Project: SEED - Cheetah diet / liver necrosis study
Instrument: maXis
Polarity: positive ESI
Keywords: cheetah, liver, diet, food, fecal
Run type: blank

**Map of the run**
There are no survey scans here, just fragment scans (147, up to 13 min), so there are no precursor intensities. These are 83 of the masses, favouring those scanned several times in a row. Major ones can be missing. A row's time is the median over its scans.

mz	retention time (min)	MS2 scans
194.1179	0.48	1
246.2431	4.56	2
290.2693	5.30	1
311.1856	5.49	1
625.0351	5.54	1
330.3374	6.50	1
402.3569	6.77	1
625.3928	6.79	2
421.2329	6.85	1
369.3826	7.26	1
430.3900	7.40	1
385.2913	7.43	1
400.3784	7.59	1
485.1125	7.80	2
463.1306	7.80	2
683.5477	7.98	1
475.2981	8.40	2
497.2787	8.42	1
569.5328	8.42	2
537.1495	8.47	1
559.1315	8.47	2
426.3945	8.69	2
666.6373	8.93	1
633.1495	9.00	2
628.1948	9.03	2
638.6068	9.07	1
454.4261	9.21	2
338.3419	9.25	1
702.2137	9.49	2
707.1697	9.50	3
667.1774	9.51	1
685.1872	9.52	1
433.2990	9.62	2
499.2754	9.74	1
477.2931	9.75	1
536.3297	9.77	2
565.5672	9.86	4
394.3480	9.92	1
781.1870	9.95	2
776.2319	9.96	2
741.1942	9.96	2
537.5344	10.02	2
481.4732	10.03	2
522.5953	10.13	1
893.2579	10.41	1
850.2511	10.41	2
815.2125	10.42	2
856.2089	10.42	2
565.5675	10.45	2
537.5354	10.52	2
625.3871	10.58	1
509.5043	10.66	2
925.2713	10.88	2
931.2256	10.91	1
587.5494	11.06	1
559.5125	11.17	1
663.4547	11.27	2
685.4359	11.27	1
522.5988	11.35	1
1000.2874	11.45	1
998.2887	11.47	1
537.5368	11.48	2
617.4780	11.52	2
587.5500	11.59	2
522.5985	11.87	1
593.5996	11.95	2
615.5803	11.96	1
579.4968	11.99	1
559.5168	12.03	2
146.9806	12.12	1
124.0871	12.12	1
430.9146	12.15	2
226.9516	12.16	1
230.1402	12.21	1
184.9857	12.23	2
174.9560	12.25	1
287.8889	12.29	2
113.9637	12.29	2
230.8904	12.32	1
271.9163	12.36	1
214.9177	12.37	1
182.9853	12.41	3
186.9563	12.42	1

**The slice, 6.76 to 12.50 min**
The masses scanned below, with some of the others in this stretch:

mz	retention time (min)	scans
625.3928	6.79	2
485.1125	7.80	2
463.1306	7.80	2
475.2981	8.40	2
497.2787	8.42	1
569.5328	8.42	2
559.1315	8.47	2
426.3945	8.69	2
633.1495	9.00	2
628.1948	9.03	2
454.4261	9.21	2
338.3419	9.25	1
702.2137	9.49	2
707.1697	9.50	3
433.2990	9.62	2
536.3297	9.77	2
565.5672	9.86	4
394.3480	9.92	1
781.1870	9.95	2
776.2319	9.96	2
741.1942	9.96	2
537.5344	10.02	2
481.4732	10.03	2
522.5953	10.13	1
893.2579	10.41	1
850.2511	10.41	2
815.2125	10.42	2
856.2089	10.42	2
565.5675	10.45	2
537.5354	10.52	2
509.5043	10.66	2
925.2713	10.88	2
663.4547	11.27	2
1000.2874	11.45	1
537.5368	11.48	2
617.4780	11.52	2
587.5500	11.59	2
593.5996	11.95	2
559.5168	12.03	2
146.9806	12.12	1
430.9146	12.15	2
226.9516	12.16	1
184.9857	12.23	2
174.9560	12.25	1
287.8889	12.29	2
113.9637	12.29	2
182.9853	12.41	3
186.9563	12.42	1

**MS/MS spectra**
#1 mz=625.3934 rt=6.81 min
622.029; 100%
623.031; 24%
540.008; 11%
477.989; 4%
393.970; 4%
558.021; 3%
Ion formula probably C34H57O10+. This spectrum alone may not be enough to confirm it. Some main peaks are unassigned, so the spectrum may be mixed.

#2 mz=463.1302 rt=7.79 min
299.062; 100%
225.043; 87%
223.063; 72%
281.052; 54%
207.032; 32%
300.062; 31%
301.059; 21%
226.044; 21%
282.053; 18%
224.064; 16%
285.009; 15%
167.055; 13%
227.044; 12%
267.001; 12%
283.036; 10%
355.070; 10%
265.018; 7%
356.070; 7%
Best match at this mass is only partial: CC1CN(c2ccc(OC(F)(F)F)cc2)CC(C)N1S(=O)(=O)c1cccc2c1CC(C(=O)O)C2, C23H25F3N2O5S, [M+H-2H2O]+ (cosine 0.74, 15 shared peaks). No confident formula.

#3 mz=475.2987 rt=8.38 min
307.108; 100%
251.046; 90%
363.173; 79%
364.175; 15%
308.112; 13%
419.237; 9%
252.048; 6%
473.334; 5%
Likely formula C28H43O4P ([M+H]+, ion C28H44O4P+). Class: Organic phosphoric acids and derivatives.
Assigned peaks:
- m/z 251.046 C12H12O4P+
- m/z 363.173 C20H28O4P+
- m/z 419.237 C24H36O4P+

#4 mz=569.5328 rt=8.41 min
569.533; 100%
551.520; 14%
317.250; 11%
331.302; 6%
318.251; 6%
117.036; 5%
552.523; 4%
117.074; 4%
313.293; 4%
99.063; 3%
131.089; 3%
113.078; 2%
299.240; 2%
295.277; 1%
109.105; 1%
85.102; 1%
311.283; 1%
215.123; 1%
Ion formula probably C39H69O2+. This scan alone may not settle the call.

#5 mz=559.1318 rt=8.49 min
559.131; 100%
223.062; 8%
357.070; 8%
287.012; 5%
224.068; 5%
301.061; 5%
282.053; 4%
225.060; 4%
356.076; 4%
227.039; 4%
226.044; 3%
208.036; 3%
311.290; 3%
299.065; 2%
Reads as siloxane background ion. This scan alone may not settle the call.

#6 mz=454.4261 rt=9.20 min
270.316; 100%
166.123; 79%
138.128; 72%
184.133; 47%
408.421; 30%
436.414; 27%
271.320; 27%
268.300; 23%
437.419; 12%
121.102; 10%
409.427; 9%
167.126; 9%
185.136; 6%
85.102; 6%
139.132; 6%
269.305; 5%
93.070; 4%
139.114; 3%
Tentatively 10-(octadecylamino)-10-oxodecanoic acid, CCCCCCCCCCCCCCCCCCNC(=O)CCCCCCCCC(=O)O or a related isomer (C28H55NO3, [M+H]+). Class: Fatty Acyls.
Assigned peaks:
- m/z 85.102 C6H13+
- m/z 93.070 C7H9+
- m/z 121.102 C9H13+
- m/z 138.128 C9H16N+
- m/z 166.123 C10H16NO+
- m/z 184.133 C10H18NO2+
- m/z 268.300 C18H38N+
- m/z 270.316 C18H40N+
- m/z 408.421 C27H54NO+
- m/z 436.414 C28H54NO2+

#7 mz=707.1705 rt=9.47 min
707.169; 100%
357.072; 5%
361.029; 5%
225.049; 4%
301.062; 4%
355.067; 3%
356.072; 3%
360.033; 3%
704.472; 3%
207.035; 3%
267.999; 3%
Reads as siloxane background ion. This scan alone may not settle the call.

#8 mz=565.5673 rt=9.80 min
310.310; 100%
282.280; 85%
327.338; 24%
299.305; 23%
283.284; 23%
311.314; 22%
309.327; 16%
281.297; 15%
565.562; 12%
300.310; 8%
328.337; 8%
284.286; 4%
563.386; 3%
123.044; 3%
[M+H]+ of C36H72N2O2; probably N-[2-(hexadecanoylamino)ethyl]octadecanamide, CCCCCCCCCCCCCCCCCC(=O)NCCNC(=O)CCCCCCCCCCCCCCC or a near isomer. Class: Fatty Acyls.
Assigned peaks:
- m/z 281.297 C18H37N2+
- m/z 282.280 C18H36NO+
- m/z 299.305 C18H39N2O+
- m/z 309.327 C20H41N2+
- m/z 310.310 C20H40NO+
- m/z 327.338 C20H43N2O+
- m/z 565.562 precursor

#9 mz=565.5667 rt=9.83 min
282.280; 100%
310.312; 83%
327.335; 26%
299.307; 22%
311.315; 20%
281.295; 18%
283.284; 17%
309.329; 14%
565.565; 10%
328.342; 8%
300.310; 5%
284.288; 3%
[M+H]+ of C36H72N2O2; probably N-[2-(hexadecanoylamino)ethyl]octadecanamide, CCCCCCCCCCCCCCCCCC(=O)NCCNC(=O)CCCCCCCCCCCCCCC or a near isomer. Class: Fatty Acyls.
Assigned peaks:
- m/z 281.295 C18H37N2+
- m/z 282.280 C18H36NO+
- m/z 299.307 C18H39N2O+
- m/z 310.312 C20H40NO+
- m/z 565.565 precursor

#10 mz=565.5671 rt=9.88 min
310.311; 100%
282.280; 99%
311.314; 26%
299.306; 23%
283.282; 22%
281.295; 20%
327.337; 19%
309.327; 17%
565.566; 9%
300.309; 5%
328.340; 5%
[M+H]+ of C36H72N2O2; probably N-[2-(hexadecanoylamino)ethyl]octadecanamide, CCCCCCCCCCCCCCCCCC(=O)NCCNC(=O)CCCCCCCCCCCCCCC or a near isomer. Class: Fatty Acyls.
Assigned peaks:
- m/z 281.295 C18H37N2+
- m/z 282.280 C18H36NO+
- m/z 299.306 C18H39N2O+
- m/z 309.327 C20H41N2+
- m/z 310.311 C20H40NO+
- m/z 327.337 C20H43N2O+
- m/z 565.566 precursor

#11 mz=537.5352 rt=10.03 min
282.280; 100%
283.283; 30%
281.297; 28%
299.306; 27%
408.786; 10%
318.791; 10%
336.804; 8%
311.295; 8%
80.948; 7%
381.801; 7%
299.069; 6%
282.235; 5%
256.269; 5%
Tentatively N-[2-(hexadecanoylamino)ethyl]hexadecanamide, CCCCCCCCCCCCCCCC(=O)NCCNC(=O)CCCCCCCCCCCCCCC or a related isomer (C34H68N2O2, [M+H]+).
Assigned peaks:
- m/z 282.280 C18H36NO+
- m/z 299.306 C18H39N2O+
- m/z 311.295 C20H39O2+

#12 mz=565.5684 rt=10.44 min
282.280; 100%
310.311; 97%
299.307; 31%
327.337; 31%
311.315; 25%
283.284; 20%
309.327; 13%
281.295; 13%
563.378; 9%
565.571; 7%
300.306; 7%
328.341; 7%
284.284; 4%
[M+H]+ of C36H72N2O2; probably N-[2-(hexadecanoylamino)ethyl]octadecanamide, CCCCCCCCCCCCCCCCCC(=O)NCCNC(=O)CCCCCCCCCCCCCCC or a near isomer. Class: Fatty Acyls.
Assigned peaks:
- m/z 281.295 C18H37N2+
- m/z 282.280 C18H36NO+
- m/z 299.307 C18H39N2O+
- m/z 309.327 C20H41N2+
- m/z 310.311 C20H40NO+
- m/z 327.337 C20H43N2O+
- m/z 565.571 precursor

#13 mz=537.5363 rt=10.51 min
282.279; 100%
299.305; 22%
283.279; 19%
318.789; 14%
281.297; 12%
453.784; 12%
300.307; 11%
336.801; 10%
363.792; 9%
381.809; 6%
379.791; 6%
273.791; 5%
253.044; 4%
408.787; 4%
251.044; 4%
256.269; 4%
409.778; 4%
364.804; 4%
Tentatively N-[2-(hexadecanoylamino)ethyl]hexadecanamide, CCCCCCCCCCCCCCCC(=O)NCCNC(=O)CCCCCCCCCCCCCCC or a related isomer (C34H68N2O2, [M+H]+).
Assigned peaks:
- m/z 281.297 C18H37N2+
- m/z 282.279 C18H36NO+
- m/z 299.305 C18H39N2O+

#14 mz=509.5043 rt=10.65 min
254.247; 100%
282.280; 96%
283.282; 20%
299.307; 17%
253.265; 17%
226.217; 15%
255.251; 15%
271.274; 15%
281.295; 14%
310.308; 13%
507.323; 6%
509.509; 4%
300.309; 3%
Tentatively N-[2-(tetradecanoylamino)ethyl]hexadecanamide, CCCCCCCCCCCCCCCC(=O)NCCNC(=O)CCCCCCCCCCCCC or a related isomer (C32H64N2O2, [M+H]+). Class: Fatty Acyls.
Assigned peaks:
- m/z 226.217 C14H28NO+
- m/z 253.265 C16H33N2+
- m/z 254.247 C16H32NO+
- m/z 271.274 C16H35N2O+
- m/z 281.295 C18H37N2+
- m/z 282.280 C18H36NO+
- m/z 299.307 C18H39N2O+
- m/z 509.509 precursor

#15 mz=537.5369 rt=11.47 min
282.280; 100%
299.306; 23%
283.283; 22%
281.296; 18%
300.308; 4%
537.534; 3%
Tentatively N-[2-(hexadecanoylamino)ethyl]hexadecanamide, CCCCCCCCCCCCCCCC(=O)NCCNC(=O)CCCCCCCCCCCCCCC or a related isomer (C34H68N2O2, [M+H]+). Class: Fatty Acyls.
Assigned peaks:
- m/z 281.296 C18H37N2+
- m/z 282.280 C18H36NO+
- m/z 299.306 C18H39N2O+
- m/z 537.534 precursor

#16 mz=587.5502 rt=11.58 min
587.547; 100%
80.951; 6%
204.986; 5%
Reads as inorganic or metal-containing ion. This scan alone may not settle the call.

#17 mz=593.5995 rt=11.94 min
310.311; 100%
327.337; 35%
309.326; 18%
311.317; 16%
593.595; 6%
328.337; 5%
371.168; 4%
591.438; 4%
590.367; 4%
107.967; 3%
[M+H]+ of C38H76N2O2; probably CCCCCCCCCCCCCCCCCC(=O)NCCNC(=O)CCCCCCCCCCCCCCCCC or a near isomer. Class: Fatty Acyls.
Assigned peaks:
- m/z 309.326 C20H41N2+
- m/z 310.311 C20H40NO+
- m/z 327.337 C20H43N2O+
- m/z 593.595 precursor

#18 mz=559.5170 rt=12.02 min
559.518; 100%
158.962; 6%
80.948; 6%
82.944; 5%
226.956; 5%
Reads as inorganic or metal-containing ion.

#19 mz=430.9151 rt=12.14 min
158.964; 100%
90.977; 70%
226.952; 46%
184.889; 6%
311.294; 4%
Reads as salt cluster ion.

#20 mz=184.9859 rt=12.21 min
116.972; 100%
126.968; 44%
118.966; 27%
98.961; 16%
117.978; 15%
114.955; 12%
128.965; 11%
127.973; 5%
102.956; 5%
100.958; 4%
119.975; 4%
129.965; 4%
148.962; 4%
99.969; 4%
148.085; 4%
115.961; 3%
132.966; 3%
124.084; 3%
Reads as inorganic or metal-containing ion.

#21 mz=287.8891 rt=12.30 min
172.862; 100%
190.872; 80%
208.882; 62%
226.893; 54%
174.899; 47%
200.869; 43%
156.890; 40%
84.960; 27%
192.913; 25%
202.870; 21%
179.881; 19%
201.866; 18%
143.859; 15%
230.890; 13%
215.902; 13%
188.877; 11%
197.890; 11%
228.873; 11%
Reads as inorganic or metal-containing ion.

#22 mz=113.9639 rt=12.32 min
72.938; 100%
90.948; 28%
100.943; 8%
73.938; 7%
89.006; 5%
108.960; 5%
Reads as inorganic or metal-containing ion.

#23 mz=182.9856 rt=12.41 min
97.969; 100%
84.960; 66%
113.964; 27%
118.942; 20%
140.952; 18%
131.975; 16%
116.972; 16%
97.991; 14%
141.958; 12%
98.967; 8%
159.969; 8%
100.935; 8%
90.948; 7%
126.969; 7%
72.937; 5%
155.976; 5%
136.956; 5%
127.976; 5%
Reads as inorganic or metal-containing ion.

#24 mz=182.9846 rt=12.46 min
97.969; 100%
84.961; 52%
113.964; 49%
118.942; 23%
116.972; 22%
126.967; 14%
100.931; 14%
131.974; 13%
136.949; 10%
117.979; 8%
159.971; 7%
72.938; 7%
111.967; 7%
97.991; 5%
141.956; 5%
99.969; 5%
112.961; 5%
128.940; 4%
Reads as inorganic or metal-containing ion.

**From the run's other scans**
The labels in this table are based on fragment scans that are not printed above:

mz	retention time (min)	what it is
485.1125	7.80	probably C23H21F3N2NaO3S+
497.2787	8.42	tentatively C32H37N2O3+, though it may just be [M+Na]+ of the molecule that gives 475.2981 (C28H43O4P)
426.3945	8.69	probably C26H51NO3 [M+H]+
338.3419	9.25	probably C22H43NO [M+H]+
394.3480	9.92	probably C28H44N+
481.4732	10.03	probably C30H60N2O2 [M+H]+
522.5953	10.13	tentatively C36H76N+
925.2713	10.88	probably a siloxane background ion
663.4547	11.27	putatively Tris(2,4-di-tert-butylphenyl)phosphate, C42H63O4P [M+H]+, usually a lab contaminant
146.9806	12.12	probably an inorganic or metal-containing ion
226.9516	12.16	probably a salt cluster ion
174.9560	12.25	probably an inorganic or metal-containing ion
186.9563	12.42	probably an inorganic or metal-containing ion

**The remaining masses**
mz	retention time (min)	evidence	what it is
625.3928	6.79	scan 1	tentatively C34H57O10+ (the spectrum may be mixed)
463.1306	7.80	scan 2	not assigned
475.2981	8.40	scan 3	probably C28H43O4P [M+H]+
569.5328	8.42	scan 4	tentatively C39H69O2+
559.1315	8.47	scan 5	probably a siloxane background ion
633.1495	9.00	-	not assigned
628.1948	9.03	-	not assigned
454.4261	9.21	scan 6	tentatively 10-(octadecylamino)-10-oxodecanoic acid or an isomer, C28H55NO3 [M+H]+, usually a lab contaminant
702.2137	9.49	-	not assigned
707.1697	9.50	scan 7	probably a siloxane background ion
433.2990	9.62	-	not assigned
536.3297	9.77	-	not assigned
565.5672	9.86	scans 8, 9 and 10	likely N-[2-(hexadecanoylamino)ethyl]octadecanamide or an isomer, C36H72N2O2 [M+H]+, usually a lab contaminant
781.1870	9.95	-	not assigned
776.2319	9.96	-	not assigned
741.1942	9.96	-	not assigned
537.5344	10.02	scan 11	tentatively N-[2-(hexadecanoylamino)ethyl]hexadecanamide or an isomer, C34H68N2O2 [M+H]+, usually a lab contaminant
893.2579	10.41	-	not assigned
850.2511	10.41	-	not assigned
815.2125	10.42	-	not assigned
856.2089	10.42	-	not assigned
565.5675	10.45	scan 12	likely N-[2-(hexadecanoylamino)ethyl]octadecanamide or an isomer, C36H72N2O2 [M+H]+, usually a lab contaminant
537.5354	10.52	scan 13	tentatively N-[2-(hexadecanoylamino)ethyl]hexadecanamide or an isomer, C34H68N2O2 [M+H]+, usually a lab contaminant
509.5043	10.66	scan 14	tentatively N-[2-(tetradecanoylamino)ethyl]hexadecanamide or an isomer, C32H64N2O2 [M+H]+, usually a lab contaminant
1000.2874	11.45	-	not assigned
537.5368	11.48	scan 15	tentatively N-[2-(hexadecanoylamino)ethyl]hexadecanamide or an isomer, C34H68N2O2 [M+H]+, usually a lab contaminant
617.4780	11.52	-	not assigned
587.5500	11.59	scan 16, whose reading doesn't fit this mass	not assigned
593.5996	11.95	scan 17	likely CCCCCCCCCCCCCCCCCC(=O)NCCNC(=O)CCCCCCCCCCCCCCCCC or an isomer, C38H76N2O2 [M+H]+, usually a lab contaminant
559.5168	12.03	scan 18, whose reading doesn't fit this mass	not assigned
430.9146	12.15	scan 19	probably a salt cluster ion
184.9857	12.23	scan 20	probably an inorganic or metal-containing ion
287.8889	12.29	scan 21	probably an inorganic or metal-containing ion
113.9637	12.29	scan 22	probably an inorganic or metal-containing ion
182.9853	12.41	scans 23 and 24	probably an inorganic or metal-containing ion